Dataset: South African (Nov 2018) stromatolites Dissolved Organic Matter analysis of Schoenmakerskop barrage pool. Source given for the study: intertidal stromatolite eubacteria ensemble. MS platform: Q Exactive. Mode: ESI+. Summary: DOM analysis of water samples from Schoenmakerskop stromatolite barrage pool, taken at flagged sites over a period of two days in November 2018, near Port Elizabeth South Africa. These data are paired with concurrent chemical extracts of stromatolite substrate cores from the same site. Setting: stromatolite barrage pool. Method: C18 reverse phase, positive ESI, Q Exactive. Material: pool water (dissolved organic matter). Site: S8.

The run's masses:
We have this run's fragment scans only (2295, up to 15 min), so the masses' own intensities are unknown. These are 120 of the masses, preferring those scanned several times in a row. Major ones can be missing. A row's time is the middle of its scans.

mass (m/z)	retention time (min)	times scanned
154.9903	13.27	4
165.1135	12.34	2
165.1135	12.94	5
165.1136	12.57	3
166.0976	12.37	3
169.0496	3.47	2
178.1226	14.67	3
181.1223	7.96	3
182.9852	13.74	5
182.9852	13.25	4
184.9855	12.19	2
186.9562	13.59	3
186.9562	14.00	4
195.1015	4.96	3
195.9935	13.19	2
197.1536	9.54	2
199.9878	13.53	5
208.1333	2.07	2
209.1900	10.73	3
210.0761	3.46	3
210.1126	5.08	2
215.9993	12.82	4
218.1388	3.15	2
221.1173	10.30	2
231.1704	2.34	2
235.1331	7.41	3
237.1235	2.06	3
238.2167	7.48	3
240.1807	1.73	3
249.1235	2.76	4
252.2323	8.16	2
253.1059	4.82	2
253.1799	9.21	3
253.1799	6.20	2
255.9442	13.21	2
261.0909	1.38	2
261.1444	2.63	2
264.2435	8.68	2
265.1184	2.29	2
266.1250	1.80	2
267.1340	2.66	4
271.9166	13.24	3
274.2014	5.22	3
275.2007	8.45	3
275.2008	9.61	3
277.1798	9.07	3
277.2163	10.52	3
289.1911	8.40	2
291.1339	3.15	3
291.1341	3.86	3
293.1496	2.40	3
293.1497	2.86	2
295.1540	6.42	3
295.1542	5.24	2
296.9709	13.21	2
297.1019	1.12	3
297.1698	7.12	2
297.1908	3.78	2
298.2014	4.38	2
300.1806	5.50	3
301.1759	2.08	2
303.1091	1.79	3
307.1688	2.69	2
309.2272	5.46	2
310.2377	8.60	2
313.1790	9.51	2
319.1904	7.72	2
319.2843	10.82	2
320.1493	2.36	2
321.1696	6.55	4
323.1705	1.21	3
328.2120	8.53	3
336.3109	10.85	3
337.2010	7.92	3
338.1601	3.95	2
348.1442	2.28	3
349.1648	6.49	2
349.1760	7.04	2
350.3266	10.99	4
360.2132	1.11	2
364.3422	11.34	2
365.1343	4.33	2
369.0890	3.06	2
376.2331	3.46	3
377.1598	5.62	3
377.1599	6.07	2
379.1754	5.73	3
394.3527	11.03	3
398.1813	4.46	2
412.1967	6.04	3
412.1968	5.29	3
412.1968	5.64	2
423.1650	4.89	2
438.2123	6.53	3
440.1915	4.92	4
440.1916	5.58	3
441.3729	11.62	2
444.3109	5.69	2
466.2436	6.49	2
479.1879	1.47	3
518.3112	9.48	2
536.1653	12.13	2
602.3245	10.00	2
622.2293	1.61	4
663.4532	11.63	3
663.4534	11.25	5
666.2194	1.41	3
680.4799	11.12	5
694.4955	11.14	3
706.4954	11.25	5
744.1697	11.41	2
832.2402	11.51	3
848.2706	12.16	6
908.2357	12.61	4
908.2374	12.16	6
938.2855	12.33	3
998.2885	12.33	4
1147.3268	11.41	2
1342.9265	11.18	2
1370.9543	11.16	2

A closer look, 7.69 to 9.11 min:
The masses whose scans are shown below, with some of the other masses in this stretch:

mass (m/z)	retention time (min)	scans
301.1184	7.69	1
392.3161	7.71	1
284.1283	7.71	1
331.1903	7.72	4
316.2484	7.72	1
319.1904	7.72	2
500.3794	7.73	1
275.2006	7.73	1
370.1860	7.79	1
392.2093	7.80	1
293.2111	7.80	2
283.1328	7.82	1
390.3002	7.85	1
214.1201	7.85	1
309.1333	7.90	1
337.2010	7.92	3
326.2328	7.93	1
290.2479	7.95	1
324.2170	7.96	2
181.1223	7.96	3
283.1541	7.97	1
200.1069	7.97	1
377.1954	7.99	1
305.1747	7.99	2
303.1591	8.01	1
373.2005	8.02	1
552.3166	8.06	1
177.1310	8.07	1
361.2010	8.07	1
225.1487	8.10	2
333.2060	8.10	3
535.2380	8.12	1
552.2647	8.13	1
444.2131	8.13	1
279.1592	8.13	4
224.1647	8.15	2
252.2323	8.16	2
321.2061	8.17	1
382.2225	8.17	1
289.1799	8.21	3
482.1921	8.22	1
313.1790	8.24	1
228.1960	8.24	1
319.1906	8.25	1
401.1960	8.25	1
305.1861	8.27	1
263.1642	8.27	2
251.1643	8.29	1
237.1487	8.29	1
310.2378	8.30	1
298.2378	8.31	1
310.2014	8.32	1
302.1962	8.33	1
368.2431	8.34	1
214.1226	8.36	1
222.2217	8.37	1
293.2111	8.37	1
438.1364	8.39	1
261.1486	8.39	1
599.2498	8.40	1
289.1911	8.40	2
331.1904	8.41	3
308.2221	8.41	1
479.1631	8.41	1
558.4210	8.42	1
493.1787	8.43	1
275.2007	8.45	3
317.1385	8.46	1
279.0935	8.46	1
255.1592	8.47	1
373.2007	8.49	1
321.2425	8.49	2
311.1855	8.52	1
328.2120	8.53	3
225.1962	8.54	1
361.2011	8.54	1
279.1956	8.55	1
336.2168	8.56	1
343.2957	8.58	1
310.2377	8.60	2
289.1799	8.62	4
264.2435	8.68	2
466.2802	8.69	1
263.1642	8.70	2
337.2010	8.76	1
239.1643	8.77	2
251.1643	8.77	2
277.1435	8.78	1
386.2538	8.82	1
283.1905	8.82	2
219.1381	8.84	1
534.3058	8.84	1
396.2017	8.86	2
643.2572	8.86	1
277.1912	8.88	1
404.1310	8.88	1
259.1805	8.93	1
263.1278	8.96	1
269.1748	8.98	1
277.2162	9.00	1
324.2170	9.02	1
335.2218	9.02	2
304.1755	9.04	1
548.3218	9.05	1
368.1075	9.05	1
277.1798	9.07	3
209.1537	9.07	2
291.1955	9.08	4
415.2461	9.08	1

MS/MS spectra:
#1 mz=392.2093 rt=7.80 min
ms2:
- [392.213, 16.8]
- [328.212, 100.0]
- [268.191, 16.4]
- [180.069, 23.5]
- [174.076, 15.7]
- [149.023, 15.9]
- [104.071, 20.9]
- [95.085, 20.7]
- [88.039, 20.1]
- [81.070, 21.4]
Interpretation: C18H34NO6S+; most likely C18H33NO6S as [M+H]+. No structure assigned.

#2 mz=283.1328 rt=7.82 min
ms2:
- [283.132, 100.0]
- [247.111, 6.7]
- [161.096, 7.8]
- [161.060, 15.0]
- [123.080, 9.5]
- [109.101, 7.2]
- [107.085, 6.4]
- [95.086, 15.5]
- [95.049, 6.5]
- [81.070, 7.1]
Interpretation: Peaks explained: 247.111 C18H15O+, 161.096 C11H13O+, 161.060 C10H9O2+, 109.101 C8H13+, 95.086 C7H11+, 81.070 C6H9+. Composition C18H19O3+; not identified further.

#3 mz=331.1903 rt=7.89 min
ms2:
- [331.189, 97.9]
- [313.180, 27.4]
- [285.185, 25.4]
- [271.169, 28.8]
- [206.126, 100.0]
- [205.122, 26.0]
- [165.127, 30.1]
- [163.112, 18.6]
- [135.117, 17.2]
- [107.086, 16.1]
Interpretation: Neutral losses: H2O to 313.180, CH2O2 to 285.185, C2H4O2 to 271.169. Composition C20H27O4+; not identified further.

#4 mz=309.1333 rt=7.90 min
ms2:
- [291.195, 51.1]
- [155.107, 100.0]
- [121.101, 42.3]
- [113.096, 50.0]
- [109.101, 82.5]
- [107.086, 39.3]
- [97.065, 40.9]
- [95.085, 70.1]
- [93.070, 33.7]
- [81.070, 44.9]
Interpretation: C16H21O6+; most likely C16H20O6 as [M+H]+. No structure assigned. This scan alone may not settle the call.
Possible structures for C16H20O6 [M+H]+ (probability): COC1=C(OC)C(=O)C(CCC2(C)CCC(=O)O2)=C(C)C1=O, p=0.27; COC1=C(OC)C(=O)C(CC=C(C)CCC(=O)O)=C(C)C1=O, p=0.16; COCC12C(=O)C(OC)=CC(=O)C1CC=C(C)C2CC(=O)O, p=0.08; C=CCC1=C(C(C)(C)CC(=O)O)C(=O)C(OC)=C(OC)C1=O, p=0.04; other, p=0.45

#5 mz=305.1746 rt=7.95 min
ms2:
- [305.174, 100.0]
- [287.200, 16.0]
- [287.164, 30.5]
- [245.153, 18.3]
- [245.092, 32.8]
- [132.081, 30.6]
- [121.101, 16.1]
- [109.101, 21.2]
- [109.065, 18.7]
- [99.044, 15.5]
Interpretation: Neutral losses: H2O to 287.164, C2H4O2 to 245.153. Assigned ions: 287.164 C18H23O3+, 245.153 C16H21O2+, 109.101 C8H13+, 109.065 C7H9O+. Composition C18H25O4+; not identified further.

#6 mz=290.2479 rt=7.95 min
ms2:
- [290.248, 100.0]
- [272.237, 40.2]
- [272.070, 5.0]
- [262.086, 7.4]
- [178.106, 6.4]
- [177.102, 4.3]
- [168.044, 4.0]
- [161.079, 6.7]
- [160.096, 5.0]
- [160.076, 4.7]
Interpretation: Neutral losses: H2O to 272.237. [M+H]+ of C19H31NO; a weak lead is Preubetain B, CCCCCCCC1CC(O)C(Cc2ccccc2)N1C or something close to it.
Possible structures for C19H31NO [M+H]+ (probability): Preubetain B, CCCCCCCC1CC(O)C(Cc2ccccc2)N1C, p=0.29; other, p=0.71

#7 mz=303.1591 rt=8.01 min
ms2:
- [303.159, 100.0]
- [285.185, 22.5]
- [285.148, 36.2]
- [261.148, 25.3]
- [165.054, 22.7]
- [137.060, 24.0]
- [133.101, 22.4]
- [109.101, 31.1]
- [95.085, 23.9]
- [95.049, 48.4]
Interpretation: Composition C18H23O4+; not identified further.

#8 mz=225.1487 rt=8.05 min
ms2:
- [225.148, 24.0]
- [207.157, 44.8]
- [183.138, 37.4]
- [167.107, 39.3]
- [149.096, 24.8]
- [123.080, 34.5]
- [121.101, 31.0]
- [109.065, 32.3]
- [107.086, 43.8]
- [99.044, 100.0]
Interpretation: Neutral losses: C2H2O to 183.138. Peaks explained: 107.086 C8H11+, 99.044 C5H7O2+. C13H21O3+; most likely C13H20O3 as [M+H]+. No structure assigned.

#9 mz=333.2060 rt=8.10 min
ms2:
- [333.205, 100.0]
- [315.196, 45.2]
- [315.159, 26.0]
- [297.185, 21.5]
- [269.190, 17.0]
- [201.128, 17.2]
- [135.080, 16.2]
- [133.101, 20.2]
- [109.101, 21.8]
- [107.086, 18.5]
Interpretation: Neutral losses: H2O to 315.196, 2 H2O to 297.185, CH2O2 + H2O to 269.190. C20H29O4+; most likely C20H28O4 as [M+H]+. No structure assigned.

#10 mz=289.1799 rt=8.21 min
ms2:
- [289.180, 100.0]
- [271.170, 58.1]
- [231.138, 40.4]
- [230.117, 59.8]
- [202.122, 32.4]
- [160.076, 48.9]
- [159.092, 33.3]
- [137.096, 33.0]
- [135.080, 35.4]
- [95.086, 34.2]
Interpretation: Neutral losses: H2O to 271.170. Composition C18H25O3+; not identified further.

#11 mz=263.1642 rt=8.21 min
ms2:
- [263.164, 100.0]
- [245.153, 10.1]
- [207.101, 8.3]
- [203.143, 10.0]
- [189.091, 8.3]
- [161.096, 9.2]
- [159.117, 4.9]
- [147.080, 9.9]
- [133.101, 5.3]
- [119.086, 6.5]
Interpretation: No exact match. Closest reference: artemisinin, CC1CCC2C(C)C(=O)OC3OC4(C)CCC1C32OO4 ([M+H-H2O]+ 265.1434), shifted by -1.9793 (+CH2 -O). (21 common, 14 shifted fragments) Ion formula C16H23O3+. The link is tentative.

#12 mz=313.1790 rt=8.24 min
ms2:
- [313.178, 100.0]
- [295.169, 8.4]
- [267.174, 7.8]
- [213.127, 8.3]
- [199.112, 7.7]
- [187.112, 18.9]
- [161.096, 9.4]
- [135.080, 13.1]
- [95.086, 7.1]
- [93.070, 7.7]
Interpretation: Composition C20H25O3+; not identified further.

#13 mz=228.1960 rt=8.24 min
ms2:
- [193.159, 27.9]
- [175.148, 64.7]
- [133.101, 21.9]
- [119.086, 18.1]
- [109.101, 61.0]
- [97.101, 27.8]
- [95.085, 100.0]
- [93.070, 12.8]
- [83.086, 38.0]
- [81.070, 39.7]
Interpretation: Assigned product ions: 175.148 C13H19+, 109.101 C8H13+, 95.085 C7H11+, 81.070 C6H9+. Composition C13H26NO2+; not identified further. Class: Fatty Acyls.

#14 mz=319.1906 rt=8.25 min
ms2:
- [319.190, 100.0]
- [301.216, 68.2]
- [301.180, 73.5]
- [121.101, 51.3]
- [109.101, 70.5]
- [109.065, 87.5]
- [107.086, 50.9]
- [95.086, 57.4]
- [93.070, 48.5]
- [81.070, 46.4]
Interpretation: Composition C19H27O4+; not identified further.

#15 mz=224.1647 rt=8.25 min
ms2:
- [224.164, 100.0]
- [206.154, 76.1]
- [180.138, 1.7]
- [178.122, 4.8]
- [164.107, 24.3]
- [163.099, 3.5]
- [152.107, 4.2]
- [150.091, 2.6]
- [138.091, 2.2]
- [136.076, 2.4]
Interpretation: C13H22NO2+; most likely C13H21NO2 as [M+H]+. No structure assigned.

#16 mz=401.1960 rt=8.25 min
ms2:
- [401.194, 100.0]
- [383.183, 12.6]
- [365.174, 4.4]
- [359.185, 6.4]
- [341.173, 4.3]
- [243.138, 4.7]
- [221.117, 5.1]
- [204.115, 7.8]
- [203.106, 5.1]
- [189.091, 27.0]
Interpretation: Composition C23H29O6+; not identified further.

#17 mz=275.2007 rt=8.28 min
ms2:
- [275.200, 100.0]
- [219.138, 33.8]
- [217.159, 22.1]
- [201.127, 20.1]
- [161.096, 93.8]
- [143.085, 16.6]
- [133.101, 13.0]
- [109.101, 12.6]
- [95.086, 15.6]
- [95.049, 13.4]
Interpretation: Composition C18H27O2+; not identified further.

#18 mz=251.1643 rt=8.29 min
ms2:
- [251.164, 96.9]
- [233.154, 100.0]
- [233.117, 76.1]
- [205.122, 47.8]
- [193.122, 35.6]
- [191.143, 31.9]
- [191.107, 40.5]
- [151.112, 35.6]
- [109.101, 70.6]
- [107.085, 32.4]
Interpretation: C15H23O3+; most likely C15H22O3 as [M+H]+. No structure assigned.

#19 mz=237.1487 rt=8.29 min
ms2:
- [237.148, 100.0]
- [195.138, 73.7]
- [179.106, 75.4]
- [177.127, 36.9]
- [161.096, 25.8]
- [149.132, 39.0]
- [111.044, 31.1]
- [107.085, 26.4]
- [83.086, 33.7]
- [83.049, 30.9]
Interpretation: Composition C14H21O3+; not identified further.

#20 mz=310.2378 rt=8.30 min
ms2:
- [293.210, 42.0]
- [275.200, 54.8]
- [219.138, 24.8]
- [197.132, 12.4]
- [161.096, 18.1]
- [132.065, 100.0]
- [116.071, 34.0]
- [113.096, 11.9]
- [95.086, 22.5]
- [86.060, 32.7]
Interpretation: Composition C18H32NO3+; not identified further.

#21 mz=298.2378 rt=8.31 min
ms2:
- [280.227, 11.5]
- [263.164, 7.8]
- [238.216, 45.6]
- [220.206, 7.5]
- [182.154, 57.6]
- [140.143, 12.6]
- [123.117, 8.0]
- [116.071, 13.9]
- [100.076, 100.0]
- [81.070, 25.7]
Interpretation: Fragment formulas: 182.154 C11H20NO+, 100.076 C5H10NO+. Composition C17H32NO3+; not identified further.

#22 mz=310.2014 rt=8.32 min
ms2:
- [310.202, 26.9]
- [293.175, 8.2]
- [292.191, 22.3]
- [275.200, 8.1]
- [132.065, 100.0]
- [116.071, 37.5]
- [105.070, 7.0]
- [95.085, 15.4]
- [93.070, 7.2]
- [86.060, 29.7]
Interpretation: Assigned product ions: 132.065 C5H10NO3+, 116.071 C5H10NO2+, 86.060 C4H8NO+. Composition C17H28NO4+; not identified further.

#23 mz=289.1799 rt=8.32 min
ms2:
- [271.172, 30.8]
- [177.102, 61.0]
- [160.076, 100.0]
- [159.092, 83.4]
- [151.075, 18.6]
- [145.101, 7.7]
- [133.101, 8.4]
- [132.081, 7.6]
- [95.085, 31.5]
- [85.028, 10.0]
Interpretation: Composition C18H25O3+; not identified further. This scan alone may not settle the call. Much of the strong signal is not assigned to this ion.

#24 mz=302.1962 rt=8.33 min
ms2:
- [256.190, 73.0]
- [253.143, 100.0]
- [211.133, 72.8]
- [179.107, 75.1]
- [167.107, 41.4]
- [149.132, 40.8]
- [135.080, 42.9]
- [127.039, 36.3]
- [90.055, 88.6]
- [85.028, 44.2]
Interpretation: Composition C15H28NO5+; not identified further.

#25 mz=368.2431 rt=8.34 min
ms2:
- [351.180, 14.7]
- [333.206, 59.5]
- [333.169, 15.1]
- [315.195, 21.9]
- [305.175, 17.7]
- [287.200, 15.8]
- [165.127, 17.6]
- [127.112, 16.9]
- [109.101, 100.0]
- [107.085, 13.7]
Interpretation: C20H34NO5+; most likely C20H30O5 as [M+NH4]+. No structure assigned.
Possible structures for C20H30O5 [M+NH4]+ (probability): Chalcolactone, CC1CC(C)C(O)C(C)C(=O)CC(=O)OC(C)C(C)C=CC=CC1=O, p=0.10; other, p=0.90

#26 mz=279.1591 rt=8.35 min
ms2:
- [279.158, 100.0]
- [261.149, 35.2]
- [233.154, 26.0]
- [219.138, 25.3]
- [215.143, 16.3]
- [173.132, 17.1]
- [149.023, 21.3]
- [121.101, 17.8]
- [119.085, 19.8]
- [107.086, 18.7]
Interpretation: C16H23O4+; most likely C16H22O4 as [M+H]+. No structure assigned.

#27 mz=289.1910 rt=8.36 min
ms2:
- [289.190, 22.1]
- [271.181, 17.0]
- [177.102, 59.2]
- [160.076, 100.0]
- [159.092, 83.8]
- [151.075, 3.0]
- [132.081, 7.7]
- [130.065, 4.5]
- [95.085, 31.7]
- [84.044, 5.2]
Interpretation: Assigned product ions: 177.102 C10H13N2O+, 160.076 C10H10NO+, 159.092 C10H11N2+. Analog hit: Trp-C7:0 | CCCCCCC(=O)NC(Cc1c[nH]c2ccccc12)C(=O)O | [M+H]+ | delta -27.9949 | -CO. 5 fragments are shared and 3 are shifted. So [M+H]+ of C17H24N2O2. Treat the relationship as a lead only.

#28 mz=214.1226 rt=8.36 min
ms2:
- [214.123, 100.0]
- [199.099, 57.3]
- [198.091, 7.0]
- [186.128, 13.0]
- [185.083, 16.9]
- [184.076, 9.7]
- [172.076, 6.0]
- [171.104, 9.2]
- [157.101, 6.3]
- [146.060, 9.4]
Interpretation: Peaks explained: 186.128 C13H16N+, 184.076 C12H10NO+, 146.060 C9H8NO+. Composition C14H16NO+; not identified further.

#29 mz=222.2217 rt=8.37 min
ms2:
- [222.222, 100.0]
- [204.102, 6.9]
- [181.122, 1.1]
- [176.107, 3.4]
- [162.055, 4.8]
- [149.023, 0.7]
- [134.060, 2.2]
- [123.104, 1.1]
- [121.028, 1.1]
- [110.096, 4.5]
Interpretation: Tentative composition C15H28N+.

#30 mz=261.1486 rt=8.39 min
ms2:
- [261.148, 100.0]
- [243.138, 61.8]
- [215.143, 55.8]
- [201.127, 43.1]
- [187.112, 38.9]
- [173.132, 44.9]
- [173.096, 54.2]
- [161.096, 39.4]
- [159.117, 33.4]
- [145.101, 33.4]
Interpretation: Level 3: related to the [M+H-2H2O]+ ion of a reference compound, C=C1C(=O)OC2C1CCC(C)C(CCC(=O)O)C2(C)O, with +CH2 (+14.0157 Da). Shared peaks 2, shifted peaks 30. Ion formula C16H21O3+. Probably one more CH2 (methylated form or homolog); the site is not known. Treat the relationship as a lead only.

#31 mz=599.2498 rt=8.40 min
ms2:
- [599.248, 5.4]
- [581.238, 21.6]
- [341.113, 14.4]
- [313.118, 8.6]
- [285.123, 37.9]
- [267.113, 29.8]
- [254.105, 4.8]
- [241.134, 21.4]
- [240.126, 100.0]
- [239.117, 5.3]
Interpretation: Assigned ions: 581.238 C33H33N4O6+, 341.113 C18H17N2O5+, 313.118 C17H17N2O4+, 285.123 C16H17N2O3+, 267.113 C16H15N2O2+, 241.134 C15H17N2O+. C33H35N4O7+; most likely C33H34N4O7 as [M+H]+. No structure assigned. Class: Tetrapyrroles and derivatives.
Possible structures for C33H34N4O7 [M+H]+ (probability): C=CC1=C(C)C(=Cc2[nH]c(C(=O)c3[nH]c(C=C4NC(=O)C(C)=C4CCC(=O)O)c(CCC(=O)O)c3C)c(C)c2C=C)NC1=O, p=0.07; C=CC1=C(C)C(=O)NC1=Cc1[nH]c(C(=O)c2[nH]c(C=C3NC(=O)C(C)=C3CCC(=O)O)c(CCC(=O)O)c2C)c(C=C)c1C, p=0.07; C=CC1=C(C)C(=Cc2[nH]c(C(=O)c3[nH]c(C=C4NC(=O)C(C)=C4C=C)c(C)c3CCC(=O)O)c(CCC(=O)O)c2C)NC1=O, p=0.03; other, p=0.83

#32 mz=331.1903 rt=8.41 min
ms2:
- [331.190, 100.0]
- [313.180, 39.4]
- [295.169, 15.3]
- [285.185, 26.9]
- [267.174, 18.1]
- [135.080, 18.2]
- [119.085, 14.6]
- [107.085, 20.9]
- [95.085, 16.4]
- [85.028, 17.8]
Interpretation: Peaks explained: 313.180 C20H25O3+, 285.185 C19H25O2+, 107.085 C8H11+. Composition C20H27O4+; not identified further.

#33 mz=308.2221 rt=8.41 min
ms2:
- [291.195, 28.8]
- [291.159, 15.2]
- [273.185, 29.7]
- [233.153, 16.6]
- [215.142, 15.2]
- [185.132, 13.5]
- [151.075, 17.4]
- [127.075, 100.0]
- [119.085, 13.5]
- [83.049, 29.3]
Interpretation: Composition C18H30NO3+; not identified further.

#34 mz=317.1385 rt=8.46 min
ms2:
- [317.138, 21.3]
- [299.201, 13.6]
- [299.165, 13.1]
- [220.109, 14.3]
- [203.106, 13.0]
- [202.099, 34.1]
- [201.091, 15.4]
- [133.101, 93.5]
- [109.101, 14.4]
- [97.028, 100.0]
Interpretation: Fragment formulas: 201.091 C13H13O2+, 109.101 C8H13+, 97.028 C5H5O2+. Composition C18H21O5+; not identified further.

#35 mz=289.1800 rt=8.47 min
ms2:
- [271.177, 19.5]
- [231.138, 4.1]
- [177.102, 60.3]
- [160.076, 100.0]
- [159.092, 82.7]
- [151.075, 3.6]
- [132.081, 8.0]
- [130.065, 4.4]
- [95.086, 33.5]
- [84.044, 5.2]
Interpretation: Composition C18H25O3+; not identified further. This scan alone may not settle the call. Much of the strong signal is not assigned to this ion.

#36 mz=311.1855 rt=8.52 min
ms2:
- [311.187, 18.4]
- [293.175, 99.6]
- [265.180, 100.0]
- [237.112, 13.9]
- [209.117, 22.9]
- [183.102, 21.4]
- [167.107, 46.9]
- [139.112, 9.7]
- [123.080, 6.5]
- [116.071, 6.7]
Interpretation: Neutral losses: H2O to 293.175, CH2O2 to 265.180. Composition C17H27O5+; not identified further. This scan alone may not settle the call.

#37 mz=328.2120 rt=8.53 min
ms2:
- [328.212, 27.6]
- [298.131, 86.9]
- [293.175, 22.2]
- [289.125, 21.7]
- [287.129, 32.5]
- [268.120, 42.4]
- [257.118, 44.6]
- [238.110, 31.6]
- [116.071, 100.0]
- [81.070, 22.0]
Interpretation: Neutral losses: H2O + NH3 to 293.175. Tentative composition C17H30NO5+.

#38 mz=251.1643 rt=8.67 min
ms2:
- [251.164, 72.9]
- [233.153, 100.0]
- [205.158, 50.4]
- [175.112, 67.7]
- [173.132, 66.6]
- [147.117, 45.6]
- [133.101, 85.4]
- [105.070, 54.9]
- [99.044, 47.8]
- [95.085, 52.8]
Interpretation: Neutral losses: H2O to 233.153, CH2O2 to 205.158. C15H23O3+; most likely C15H22O3 as [M+H]+. No structure assigned. This scan alone may not settle the call.

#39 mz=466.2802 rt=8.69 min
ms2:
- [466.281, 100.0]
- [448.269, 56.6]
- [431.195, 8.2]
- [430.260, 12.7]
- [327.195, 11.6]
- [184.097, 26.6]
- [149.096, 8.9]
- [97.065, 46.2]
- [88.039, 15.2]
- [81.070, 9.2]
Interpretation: Composition C25H40NO7+; not identified further.

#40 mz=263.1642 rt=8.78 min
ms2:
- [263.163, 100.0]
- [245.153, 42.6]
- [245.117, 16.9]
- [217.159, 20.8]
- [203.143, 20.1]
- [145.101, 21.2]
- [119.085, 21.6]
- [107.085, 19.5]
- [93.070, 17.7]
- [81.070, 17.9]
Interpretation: Fragment formulas: 245.153 C16H21O2+, 119.085 C9H11+. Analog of Damsin (C=C1C(=O)OC2C1CCC(C)C1CCC(=O)C12C); mass difference +14.0157, +CH2. (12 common, 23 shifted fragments) So [M+H]+ of C16H22O3. Suggests one more CH2 (methylated form or homolog). The scaffold is a hypothesis.

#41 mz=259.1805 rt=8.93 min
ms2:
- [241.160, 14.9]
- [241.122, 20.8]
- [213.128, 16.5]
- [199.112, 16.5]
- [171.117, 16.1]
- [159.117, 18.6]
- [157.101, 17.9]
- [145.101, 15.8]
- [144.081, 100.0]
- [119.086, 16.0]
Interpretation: C16H23N2O+; most likely C16H22N2O as [M+H]+. No structure assigned. Class: Indoles and derivatives.

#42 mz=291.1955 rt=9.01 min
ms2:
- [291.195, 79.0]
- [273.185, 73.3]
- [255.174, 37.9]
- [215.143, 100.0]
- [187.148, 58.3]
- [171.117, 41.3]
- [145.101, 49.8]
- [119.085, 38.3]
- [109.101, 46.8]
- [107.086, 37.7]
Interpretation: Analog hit: nandrolone | CC12CCC3C4=C(CCC3C1CCC2O)CC(=O)CC4 | [M+H]+ | delta +15.9949 | +O. 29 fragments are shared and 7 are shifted. So [M+H]+ of C18H26O3. The formula is firmer than the structure.

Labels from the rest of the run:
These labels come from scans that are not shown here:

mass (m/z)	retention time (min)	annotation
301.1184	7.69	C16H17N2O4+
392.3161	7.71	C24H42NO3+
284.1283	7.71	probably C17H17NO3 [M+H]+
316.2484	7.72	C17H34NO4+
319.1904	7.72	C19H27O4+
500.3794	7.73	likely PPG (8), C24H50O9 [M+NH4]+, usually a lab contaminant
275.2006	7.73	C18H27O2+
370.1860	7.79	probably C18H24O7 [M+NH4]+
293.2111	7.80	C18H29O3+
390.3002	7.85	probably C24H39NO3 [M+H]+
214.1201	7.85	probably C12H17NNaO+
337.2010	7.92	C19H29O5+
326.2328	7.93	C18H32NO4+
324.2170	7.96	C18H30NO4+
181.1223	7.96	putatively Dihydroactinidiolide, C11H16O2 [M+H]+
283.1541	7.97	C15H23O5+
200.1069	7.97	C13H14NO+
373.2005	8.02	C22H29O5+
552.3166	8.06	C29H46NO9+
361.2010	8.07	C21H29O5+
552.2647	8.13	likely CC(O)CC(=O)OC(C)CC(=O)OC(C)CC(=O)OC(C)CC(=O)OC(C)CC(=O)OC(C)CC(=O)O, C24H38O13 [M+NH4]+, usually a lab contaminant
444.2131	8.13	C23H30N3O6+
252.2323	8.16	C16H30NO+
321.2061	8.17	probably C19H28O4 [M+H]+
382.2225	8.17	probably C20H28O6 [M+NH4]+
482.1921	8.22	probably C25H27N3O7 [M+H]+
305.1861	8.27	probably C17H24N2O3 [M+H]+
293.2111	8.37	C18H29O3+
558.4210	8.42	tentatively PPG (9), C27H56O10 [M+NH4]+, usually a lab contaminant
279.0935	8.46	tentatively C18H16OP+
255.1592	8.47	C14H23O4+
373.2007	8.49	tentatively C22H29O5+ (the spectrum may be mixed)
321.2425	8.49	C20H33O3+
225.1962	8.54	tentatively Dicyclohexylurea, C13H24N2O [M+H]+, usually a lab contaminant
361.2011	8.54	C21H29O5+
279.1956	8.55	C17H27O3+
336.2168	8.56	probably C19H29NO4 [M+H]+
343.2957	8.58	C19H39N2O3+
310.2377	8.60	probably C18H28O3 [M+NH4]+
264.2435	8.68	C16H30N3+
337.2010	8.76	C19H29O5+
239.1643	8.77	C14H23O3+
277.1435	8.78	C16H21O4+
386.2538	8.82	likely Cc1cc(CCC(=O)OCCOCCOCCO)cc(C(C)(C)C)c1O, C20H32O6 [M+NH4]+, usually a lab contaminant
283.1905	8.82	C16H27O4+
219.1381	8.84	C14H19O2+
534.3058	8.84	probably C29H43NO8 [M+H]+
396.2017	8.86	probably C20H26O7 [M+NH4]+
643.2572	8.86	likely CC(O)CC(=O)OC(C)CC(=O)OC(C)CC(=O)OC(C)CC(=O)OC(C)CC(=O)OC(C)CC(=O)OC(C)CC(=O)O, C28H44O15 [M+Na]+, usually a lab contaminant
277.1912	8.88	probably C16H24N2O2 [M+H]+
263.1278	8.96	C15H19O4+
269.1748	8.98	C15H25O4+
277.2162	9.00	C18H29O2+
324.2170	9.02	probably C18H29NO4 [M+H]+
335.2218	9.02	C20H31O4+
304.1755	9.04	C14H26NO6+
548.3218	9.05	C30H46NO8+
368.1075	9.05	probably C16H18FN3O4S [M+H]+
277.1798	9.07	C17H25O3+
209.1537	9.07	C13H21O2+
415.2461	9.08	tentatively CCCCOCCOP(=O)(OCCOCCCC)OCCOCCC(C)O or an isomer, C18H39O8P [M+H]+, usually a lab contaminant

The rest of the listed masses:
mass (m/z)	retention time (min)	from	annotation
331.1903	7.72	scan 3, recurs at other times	C20H27O4+ (perhaps background, or a peak's tail)
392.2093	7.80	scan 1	probably C18H33NO6S [M+H]+
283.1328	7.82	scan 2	C18H19O3+
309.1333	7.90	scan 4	probably C16H20O6 [M+H]+
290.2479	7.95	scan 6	tentatively Preubetain B or an isomer, C19H31NO [M+H]+
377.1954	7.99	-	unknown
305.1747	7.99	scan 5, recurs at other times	C18H25O4+ (perhaps background, or a peak's tail)
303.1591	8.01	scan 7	C18H23O4+
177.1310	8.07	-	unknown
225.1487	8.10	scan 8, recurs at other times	probably C13H20O3 [M+H]+ (perhaps background, or a peak's tail)
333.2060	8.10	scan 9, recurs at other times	probably C20H28O4 [M+H]+ (perhaps background, or a peak's tail)
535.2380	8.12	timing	probably [M+H]+ of the molecule that gives 552.2647 (C24H38O13), usually a lab contaminant
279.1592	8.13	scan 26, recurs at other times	probably C16H22O4 [M+H]+ (perhaps background, or a peak's tail)
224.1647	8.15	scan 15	probably C13H21NO2 [M+H]+
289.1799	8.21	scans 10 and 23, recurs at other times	C18H25O3+ (perhaps background, or a peak's tail)
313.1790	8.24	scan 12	C20H25O3+
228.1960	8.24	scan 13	C13H26NO2+
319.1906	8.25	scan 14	C19H27O4+
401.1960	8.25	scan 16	C23H29O6+
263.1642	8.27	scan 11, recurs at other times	C16H23O3+ (perhaps background, or a peak's tail)
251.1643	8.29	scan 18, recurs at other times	probably C15H22O3 [M+H]+ (perhaps background, or a peak's tail)
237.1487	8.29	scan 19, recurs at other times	C14H21O3+ (perhaps background, or a peak's tail)
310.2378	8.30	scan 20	C18H32NO3+
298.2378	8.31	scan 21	C17H32NO3+
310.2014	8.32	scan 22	C17H28NO4+
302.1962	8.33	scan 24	C15H28NO5+
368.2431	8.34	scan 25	probably C20H30O5 [M+NH4]+
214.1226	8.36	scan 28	C14H16NO+
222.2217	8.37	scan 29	tentatively C15H28N+
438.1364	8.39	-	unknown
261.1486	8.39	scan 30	C16H21O3+
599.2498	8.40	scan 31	probably C33H34N4O7 [M+H]+
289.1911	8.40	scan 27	probably C17H24N2O2 [M+H]+
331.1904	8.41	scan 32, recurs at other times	C20H27O4+ (perhaps background, or a peak's tail)
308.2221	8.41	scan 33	C18H30NO3+
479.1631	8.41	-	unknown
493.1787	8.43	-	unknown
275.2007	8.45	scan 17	C18H27O2+
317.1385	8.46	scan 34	C18H21O5+
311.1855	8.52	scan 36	probably C17H27O5+
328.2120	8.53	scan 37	tentatively C17H30NO5+
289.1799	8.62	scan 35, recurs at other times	probably C18H25O3+ (the spectrum may be mixed) (perhaps background, or a peak's tail)
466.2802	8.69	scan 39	C25H40NO7+
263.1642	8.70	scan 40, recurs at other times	probably C16H22O3 [M+H]+ (perhaps background, or a peak's tail)
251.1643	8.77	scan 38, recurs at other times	probably C15H22O3 [M+H]+ (perhaps background, or a peak's tail)
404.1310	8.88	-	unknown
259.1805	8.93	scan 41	probably C16H22N2O [M+H]+
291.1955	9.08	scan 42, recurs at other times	probably C18H26O3 [M+H]+ (perhaps background, or a peak's tail)

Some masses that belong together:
- At 8.13 min, 2 masses probably come from one molecule, likely CC(O)CC(=O)OC(C)CC(=O)OC(C)CC(=O)OC(C)CC(=O)OC(C)CC(=O)OC(C)CC(=O)O (C24H38O13), usually a lab contaminant: 552.2647 [M+NH4]+ and 535.2380 [M+H]+.